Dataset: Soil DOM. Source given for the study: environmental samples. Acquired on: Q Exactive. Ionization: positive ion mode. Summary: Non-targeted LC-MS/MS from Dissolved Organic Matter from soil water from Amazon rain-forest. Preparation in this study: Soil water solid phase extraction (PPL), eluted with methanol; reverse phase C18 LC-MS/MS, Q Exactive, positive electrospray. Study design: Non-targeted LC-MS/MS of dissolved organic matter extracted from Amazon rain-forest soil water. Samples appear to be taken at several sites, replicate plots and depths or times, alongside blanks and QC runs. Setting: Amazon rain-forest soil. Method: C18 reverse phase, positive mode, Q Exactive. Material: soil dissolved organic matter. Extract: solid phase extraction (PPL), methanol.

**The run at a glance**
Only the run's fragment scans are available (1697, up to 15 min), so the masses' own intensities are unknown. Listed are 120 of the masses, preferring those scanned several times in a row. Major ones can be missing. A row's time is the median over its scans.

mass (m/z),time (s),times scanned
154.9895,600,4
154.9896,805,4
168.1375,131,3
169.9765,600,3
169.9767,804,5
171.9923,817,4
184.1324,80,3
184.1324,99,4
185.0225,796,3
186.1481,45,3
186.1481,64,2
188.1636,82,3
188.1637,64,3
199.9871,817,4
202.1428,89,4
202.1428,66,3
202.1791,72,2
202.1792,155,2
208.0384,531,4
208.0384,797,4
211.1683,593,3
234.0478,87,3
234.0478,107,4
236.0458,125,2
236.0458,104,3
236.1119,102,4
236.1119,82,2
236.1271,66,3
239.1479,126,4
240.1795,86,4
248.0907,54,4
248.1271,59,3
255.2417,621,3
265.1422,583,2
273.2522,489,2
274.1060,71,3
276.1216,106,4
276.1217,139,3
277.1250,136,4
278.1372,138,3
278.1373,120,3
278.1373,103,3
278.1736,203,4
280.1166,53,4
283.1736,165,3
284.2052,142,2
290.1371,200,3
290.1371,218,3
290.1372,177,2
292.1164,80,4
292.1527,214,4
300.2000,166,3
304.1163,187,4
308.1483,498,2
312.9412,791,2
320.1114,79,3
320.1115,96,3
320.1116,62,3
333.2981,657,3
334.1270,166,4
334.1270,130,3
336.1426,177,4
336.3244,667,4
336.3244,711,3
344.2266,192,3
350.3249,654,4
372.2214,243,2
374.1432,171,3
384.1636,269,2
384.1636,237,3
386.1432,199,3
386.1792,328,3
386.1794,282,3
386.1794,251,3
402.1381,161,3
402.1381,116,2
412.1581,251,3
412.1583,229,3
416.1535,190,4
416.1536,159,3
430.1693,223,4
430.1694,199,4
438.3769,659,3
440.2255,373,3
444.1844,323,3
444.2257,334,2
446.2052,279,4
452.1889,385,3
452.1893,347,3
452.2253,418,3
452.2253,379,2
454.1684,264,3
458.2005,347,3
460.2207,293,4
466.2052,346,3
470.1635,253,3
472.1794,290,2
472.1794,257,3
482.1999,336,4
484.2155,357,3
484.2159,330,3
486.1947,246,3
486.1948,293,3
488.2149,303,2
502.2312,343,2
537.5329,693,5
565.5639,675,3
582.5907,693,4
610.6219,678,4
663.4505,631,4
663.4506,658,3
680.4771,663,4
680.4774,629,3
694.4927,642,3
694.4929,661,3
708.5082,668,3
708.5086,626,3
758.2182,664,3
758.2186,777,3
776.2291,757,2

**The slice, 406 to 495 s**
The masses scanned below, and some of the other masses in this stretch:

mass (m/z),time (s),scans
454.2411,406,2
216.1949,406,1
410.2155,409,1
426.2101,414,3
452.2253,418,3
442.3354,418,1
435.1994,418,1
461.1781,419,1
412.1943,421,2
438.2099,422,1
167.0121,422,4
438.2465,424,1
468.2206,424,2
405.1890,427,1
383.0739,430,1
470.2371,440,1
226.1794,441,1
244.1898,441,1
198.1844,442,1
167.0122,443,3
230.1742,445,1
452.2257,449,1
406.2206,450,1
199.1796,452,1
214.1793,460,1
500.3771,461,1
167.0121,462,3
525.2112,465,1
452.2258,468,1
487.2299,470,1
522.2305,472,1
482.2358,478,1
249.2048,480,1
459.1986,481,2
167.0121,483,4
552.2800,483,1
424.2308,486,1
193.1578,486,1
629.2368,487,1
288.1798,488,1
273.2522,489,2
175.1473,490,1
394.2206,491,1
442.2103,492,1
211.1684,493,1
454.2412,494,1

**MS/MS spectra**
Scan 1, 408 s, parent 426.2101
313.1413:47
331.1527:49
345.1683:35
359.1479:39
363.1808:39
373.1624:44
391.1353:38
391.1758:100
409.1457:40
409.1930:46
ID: Likely formula C21H28O8 ([M+NH4]+, ion C21H32NO8+).
Assigned peaks: 373.1624 = C21H25O6+ loss of 2 H2O + NH3; 359.1479 = C20H23O6+; 345.1683 = C20H25O5+; 331.1527 = C19H23O5+; 313.1413 = C19H21O4+

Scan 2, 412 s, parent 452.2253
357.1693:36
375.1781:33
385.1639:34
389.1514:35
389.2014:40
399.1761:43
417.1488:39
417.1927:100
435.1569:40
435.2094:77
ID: Likely formula C23H30O8 ([M+NH4]+, ion C23H34NO8+).
Assigned peaks: 385.1639 = C22H25O6+; 375.1781 = C21H27O6+ loss of C2H7NO2; 357.1693 = C21H25O5+

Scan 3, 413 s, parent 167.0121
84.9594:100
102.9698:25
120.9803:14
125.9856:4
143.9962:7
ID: Reads as inorganic or metal-containing ion.

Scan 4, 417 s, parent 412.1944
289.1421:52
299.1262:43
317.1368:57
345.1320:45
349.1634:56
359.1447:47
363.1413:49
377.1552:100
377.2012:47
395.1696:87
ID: Likely formula C20H26O8 ([M+NH4]+, ion C20H30NO8+).
Assigned peaks: 395.1696 = C20H27O8+ loss of NH3; 363.1413 = C19H23O7+; 349.1634 = C19H25O6+ loss of CH5NO2; 345.1320 = C19H21O6+; 317.1368 = C18H21O5+; 299.1262 = C18H19O4+; 289.1421 = C17H21O4+

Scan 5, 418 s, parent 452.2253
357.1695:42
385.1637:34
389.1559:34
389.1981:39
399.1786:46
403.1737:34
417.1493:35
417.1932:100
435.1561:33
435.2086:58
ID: Likely formula C23H30O8 ([M+NH4]+, ion C23H34NO8+).
Assigned peaks: 403.1737 = C22H27O7+; 399.1786 = C23H27O6+ loss of 2 H2O + NH3; 385.1637 = C22H25O6+

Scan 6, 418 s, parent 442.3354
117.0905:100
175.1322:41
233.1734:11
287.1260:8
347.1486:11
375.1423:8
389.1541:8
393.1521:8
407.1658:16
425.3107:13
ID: Likely PPG (7), CC(O)COC(C)COC(C)COC(C)COC(C)COC(C)COC(C)CO or a close isomer (C21H44O8, [M+NH4]+). Likely class: Organooxygen compounds. This scan alone may not settle the call.
Assigned peaks: 233.1734 = C12H25O4+; 175.1322 = C9H19O3+; 117.0905 = C6H13O2+
Structure candidates for C21H44O8 [M+NH4]+, most likely first: PPG (7), CC(O)COC(C)COC(C)COC(C)COC(C)COC(C)COC(C)CO (15%); something else (85%)

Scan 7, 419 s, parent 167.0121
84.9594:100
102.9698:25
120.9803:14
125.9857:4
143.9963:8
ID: Reads as inorganic or metal-containing ion.

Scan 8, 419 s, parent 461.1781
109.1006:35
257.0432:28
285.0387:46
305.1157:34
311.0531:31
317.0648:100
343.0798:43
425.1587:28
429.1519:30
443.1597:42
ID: Precursor loses CH4O to 429.1519. Low-mass fragments fit 109.1006 C8H13+.

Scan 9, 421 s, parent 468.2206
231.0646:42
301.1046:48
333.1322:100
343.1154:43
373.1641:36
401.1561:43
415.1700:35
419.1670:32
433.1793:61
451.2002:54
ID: Ion formula probably C23H34NO9+.
Assigned peaks: 419.1670 = C22H27O8+; 373.1641 = C21H25O6+; 333.1322 = C18H21O6+; 231.0646 = C13H11O4+

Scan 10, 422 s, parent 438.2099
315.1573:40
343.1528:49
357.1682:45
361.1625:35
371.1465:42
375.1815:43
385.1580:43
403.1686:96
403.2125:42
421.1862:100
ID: Likely formula C22H28O8 ([M+NH4]+, ion C22H32NO8+).
Assigned peaks: 371.1465 = C21H23O6+; 361.1625 = C20H25O6+ loss of C2H7NO2; 357.1682 = C21H25O5+; 343.1528 = C20H23O5+; 315.1573 = C19H23O4+

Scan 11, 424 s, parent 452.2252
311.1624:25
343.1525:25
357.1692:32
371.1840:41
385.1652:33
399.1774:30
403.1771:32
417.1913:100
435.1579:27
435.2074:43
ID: Likely formula C23H30O8 ([M+NH4]+, ion C23H34NO8+).

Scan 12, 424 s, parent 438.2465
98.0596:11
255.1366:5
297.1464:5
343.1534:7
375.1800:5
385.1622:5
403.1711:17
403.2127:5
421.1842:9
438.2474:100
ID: Ion formula probably C23H36NO7+.

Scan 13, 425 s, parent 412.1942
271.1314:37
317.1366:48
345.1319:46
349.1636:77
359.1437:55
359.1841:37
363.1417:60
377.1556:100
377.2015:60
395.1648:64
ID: Likely formula C20H26O8 ([M+NH4]+, ion C20H30NO8+).
Assigned peaks: 363.1417 = C19H23O7+; 349.1636 = C19H25O6+ loss of CH5NO2; 345.1319 = C19H21O6+; 317.1366 = C18H21O5+; 271.1314 = C17H19O3+

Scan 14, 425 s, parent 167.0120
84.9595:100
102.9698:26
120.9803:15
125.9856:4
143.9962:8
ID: Reads as inorganic or metal-containing ion.

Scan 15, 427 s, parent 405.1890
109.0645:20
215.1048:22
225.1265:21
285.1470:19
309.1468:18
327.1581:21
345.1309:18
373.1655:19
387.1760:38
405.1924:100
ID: Precursor loses C6H12O6 to 225.1265. Low-mass fragments fit 109.0645 C7H9O+.

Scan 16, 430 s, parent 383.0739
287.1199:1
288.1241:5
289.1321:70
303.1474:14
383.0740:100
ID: Ion formula probably C20H20BrN2O+. This scan alone may not settle the call.
Assigned peaks: 383.0740 = C20H20BrN2O+ precursor; 303.1474 = C20H19N2O+ loss of HBr; 289.1321 = C19H17N2O+ loss of CH3Br

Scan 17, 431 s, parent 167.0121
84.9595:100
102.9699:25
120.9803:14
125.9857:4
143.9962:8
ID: Reads as inorganic or metal-containing ion.

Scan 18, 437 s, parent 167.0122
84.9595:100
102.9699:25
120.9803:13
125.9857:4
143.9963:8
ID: Reads as inorganic or metal-containing ion.

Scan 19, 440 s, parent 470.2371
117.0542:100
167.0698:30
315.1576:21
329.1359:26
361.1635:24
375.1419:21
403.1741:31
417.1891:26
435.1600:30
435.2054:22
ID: Ion formula probably C23H36NO9+. This scan alone may not settle the call.
Assigned peaks: 417.1891 = C23H29O7+ loss of 2 H2O + NH3; 403.1741 = C22H27O7+; 375.1419 = C20H23O7+; 361.1635 = C20H25O6+; 167.0698 = C9H11O3+; 117.0542 = C5H9O3+

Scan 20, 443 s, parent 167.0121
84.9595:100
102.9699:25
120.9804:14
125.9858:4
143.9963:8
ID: Reads as inorganic or metal-containing ion.

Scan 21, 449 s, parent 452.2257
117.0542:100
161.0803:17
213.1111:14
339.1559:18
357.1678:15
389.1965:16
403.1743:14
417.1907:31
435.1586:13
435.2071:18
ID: Ion formula probably C23H34NO8+.
Assigned peaks: 403.1743 = C22H27O7+; 357.1678 = C21H25O5+; 213.1111 = C11H17O4+; 161.0803 = C7H13O4+; 117.0542 = C5H9O3+

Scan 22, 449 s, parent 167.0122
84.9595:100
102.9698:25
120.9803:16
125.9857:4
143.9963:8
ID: Reads as inorganic or metal-containing ion.

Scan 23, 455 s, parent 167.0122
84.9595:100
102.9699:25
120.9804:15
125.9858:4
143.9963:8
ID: Reads as inorganic or metal-containing ion.

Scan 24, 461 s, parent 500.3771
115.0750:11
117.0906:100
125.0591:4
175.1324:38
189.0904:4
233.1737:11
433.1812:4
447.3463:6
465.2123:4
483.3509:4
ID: [M+NH4]+ of C24H50O9, probably PPG (8), CC(O)COC(C)COC(C)COC(C)COC(C)COC(C)COC(C)COC(C)CO. Likely class: Organooxygen compounds.
Assigned peaks: 483.3509 = C24H51O9+ loss of NH3; 233.1737 = C12H25O4+; 175.1324 = C9H19O3+; 117.0906 = C6H13O2+; 115.0750 = C6H11O2+
Structure candidates for C24H50O9 [M+NH4]+, most likely first: PPG (8), CC(O)COC(C)COC(C)COC(C)COC(C)COC(C)COC(C)COC(C)CO (73%); OCCCOCCCOCCCOCCCOCCCOCCCOCCCOCCCO (5%); CC(O)COC(C)COC(C)COC(C)COCC(C)OCC(C)OCC(C)OCC(C)O (4%); something else (18%)

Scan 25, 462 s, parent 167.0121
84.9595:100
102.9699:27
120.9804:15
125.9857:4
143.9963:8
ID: Reads as inorganic or metal-containing ion.

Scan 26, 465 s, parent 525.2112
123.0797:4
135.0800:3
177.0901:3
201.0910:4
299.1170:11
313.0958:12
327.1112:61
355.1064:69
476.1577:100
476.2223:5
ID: Ion formula probably C30H29N4O5+.
Assigned peaks: 476.1577 = C29H22N3O4+; 355.1064 = C22H15N2O3+; 327.1112 = C21H15N2O2+; 313.0958 = C20H13N2O2+; 299.1170 = C20H15N2O+; 201.0910 = C13H13O2+

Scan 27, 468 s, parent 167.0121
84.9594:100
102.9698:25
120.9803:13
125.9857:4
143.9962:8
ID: Reads as inorganic or metal-containing ion.

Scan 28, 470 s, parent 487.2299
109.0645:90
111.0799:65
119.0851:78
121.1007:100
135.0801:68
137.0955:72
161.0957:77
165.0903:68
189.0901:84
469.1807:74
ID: Ion formula probably C27H35O8+. This scan alone may not settle the call.
Assigned peaks: 189.0901 = C12H13O2+; 165.0903 = C10H13O2+; 161.0957 = C11H13O+; 137.0955 = C9H13O+; 135.0801 = C9H11O+; 121.1007 = C9H13+; 119.0851 = C9H11+; 111.0799 = C7H11O+; 109.0645 = C7H9O+

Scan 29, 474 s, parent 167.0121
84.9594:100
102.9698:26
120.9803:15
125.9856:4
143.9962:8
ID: Reads as inorganic or metal-containing ion.

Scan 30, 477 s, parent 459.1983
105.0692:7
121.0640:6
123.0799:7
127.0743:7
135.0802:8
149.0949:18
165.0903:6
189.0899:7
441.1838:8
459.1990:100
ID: Low-mass fragments fit 165.0903 C10H13O2+, 135.0802 C9H11O+, 127.0743 C7H11O2+, 123.0799 C8H11O+, 121.0640 C8H9O+, 105.0692 C8H9+.

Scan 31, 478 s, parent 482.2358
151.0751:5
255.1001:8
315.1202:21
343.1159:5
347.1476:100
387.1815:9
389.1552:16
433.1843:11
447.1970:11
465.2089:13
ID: Ion formula probably C24H36NO9+. The call may need more than this one scan.
Assigned peaks: 465.2089 = C24H33O9+ loss of NH3; 433.1843 = C23H29O8+; 347.1476 = C19H23O6+; 255.1001 = C16H15O3+; 151.0751 = C9H11O2+

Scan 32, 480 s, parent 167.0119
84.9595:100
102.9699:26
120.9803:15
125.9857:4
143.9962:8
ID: Reads as inorganic or metal-containing ion.

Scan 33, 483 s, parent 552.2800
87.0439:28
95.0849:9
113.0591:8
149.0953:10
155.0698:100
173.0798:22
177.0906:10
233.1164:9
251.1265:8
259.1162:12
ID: Low-mass fragments fit 155.0698 C8H11O3+, 149.0953 C10H13O+, 113.0591 C6H9O2+, 95.0849 C7H11+, 87.0439 C4H7O2+.

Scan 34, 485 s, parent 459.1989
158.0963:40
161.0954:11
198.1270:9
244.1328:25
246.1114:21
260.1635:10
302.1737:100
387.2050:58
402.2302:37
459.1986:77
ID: No confident match or formula.

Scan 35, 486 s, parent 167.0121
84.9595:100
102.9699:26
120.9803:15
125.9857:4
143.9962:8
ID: Reads as inorganic or metal-containing ion.

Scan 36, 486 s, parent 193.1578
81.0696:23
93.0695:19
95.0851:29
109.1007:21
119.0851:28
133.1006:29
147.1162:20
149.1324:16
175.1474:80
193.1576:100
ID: Ion formula C13H21O+; adduct and structure open. Possibly formed in the source.
Assigned peaks: 193.1576 = C13H21O+ precursor; 175.1474 = C13H19+ loss of H2O; 149.1324 = C11H17+ loss of C2H4O; 147.1162 = C11H15+ loss of C2H6O; 133.1006 = C10H13+ loss of C3H8O; 119.0851 = C9H11+ loss of C4H10O; 109.1007 = C8H13+ loss of C5H8O; 95.0851 = C7H11+ loss of C6H10O; 93.0695 = C7H9+; 81.0696 = C6H9+

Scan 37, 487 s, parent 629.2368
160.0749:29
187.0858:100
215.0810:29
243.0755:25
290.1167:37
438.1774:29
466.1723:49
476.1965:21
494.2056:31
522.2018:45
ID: Not annotated.

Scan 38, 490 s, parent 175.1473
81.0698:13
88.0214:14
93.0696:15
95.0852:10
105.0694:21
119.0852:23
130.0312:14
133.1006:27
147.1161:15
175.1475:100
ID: Ion formula C13H19+; adduct and structure open. Possibly formed in the source.
Assigned peaks: 175.1475 = C13H19+ precursor; 147.1161 = C11H15+ loss of C2H4; 133.1006 = C10H13+ loss of C3H6; 119.0852 = C9H11+ loss of C4H8; 105.0694 = C8H9+ loss of C5H10; 95.0852 = C7H11+ loss of C6H8; 93.0696 = C7H9+ loss of C6H10; 81.0698 = C6H9+ loss of C7H10

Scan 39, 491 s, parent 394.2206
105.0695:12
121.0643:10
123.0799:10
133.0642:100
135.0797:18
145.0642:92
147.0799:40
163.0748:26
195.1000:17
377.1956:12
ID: Likely formula C21H28O6 ([M+NH4]+, ion C21H32NO6+).
Assigned peaks: 195.1000 = C11H15O3+; 163.0748 = C10H11O2+; 147.0799 = C10H11O+; 145.0642 = C10H9O+; 135.0797 = C9H11O+; 133.0642 = C9H9O+; 123.0799 = C8H11O+; 121.0643 = C8H9O+; 105.0695 = C8H9+

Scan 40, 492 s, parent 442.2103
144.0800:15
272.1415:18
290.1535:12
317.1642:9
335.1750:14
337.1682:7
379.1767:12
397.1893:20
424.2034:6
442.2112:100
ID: Ion formula probably C27H28N3O3+.
Assigned peaks: 442.2112 = C27H28N3O3+ precursor; 397.1893 = C26H25N2O2+ loss of CH3NO; 337.1682 = C24H21N2+; 335.1750 = C21H23N2O2+; 317.1642 = C21H21N2O+; 290.1535 = C20H20NO+; 272.1415 = C20H18N+; 144.0800 = C10H10N+

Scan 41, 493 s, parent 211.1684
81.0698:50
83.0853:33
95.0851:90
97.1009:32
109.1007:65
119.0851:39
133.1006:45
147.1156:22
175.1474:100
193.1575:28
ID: Ion formula C13H23O2+; adduct and structure open.
Assigned peaks: 193.1575 = C13H21O+ loss of H2O; 175.1474 = C13H19+ loss of 2 H2O; 147.1156 = C11H15+; 133.1006 = C10H13+; 109.1007 = C8H13+; 97.1009 = C7H13+; 95.0851 = C7H11+; 83.0853 = C6H11+; 81.0698 = C6H9+

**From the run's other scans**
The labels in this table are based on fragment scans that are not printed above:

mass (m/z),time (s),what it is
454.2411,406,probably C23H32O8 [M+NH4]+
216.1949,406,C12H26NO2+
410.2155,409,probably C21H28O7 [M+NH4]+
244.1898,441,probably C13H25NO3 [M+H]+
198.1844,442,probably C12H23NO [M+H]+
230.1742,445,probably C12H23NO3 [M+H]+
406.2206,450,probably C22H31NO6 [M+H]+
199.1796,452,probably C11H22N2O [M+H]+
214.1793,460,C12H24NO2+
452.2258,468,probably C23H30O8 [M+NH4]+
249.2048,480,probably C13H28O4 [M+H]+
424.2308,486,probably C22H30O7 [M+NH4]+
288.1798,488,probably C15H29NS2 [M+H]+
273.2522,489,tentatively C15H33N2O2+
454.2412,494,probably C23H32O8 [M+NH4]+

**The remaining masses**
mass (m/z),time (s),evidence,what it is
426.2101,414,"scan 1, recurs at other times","probably C21H28O8 [M+NH4]+ (perhaps background, or a peak's tail)"
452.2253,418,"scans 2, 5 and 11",probably C23H30O8 [M+NH4]+
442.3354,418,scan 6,"likely PPG (7) or an isomer, C21H44O8 [M+NH4]+, usually a lab contaminant"
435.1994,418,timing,probably [M+H]+ of the molecule that gives 452.2253 (C23H30O8)
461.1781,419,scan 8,no label
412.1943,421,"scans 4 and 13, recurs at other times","probably C20H26O8 [M+NH4]+ (perhaps background, or a peak's tail)"
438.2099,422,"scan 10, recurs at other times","probably C22H28O8 [M+NH4]+ (perhaps background, or a peak's tail)"
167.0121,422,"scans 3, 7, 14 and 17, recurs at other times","probably an inorganic or metal-containing ion (perhaps background, or a peak's tail)"
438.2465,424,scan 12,tentatively C23H36NO7+
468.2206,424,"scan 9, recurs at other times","tentatively C23H34NO9+ (perhaps background, or a peak's tail)"
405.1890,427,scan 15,no label
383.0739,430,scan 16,tentatively C20H20BrN2O+
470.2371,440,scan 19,tentatively C23H36NO9+
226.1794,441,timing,probably [M+H-H2O]+ of the molecule that gives 244.1898 (C13H25NO3)
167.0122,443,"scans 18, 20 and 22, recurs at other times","probably an inorganic or metal-containing ion (perhaps background, or a peak's tail)"
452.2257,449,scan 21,tentatively C23H34NO8+
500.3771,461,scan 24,"likely PPG (8), C24H50O9 [M+NH4]+, usually a lab contaminant"
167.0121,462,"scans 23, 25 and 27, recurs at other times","probably an inorganic or metal-containing ion (perhaps background, or a peak's tail)"
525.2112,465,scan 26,tentatively C30H29N4O5+
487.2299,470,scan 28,tentatively C27H35O8+
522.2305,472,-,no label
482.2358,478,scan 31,tentatively C24H36NO9+
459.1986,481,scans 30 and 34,no label
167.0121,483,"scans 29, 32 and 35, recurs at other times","probably an inorganic or metal-containing ion (perhaps background, or a peak's tail)"
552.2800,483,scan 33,no label
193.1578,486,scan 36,C13H21O+
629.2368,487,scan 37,no label
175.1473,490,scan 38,C13H19+
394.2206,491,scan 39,probably C21H28O6 [M+NH4]+
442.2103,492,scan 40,tentatively C27H28N3O3+
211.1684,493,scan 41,C13H23O2+

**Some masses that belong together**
- At 418 s, 2 masses probably come from one molecule, C23H30O8: 452.2253 [M+NH4]+ and 435.1994 [M+H]+.
- At 441 s, 2 masses probably come from one molecule, C13H25NO3: 244.1898 [M+H]+ and 226.1794 [M+H-H2O]+.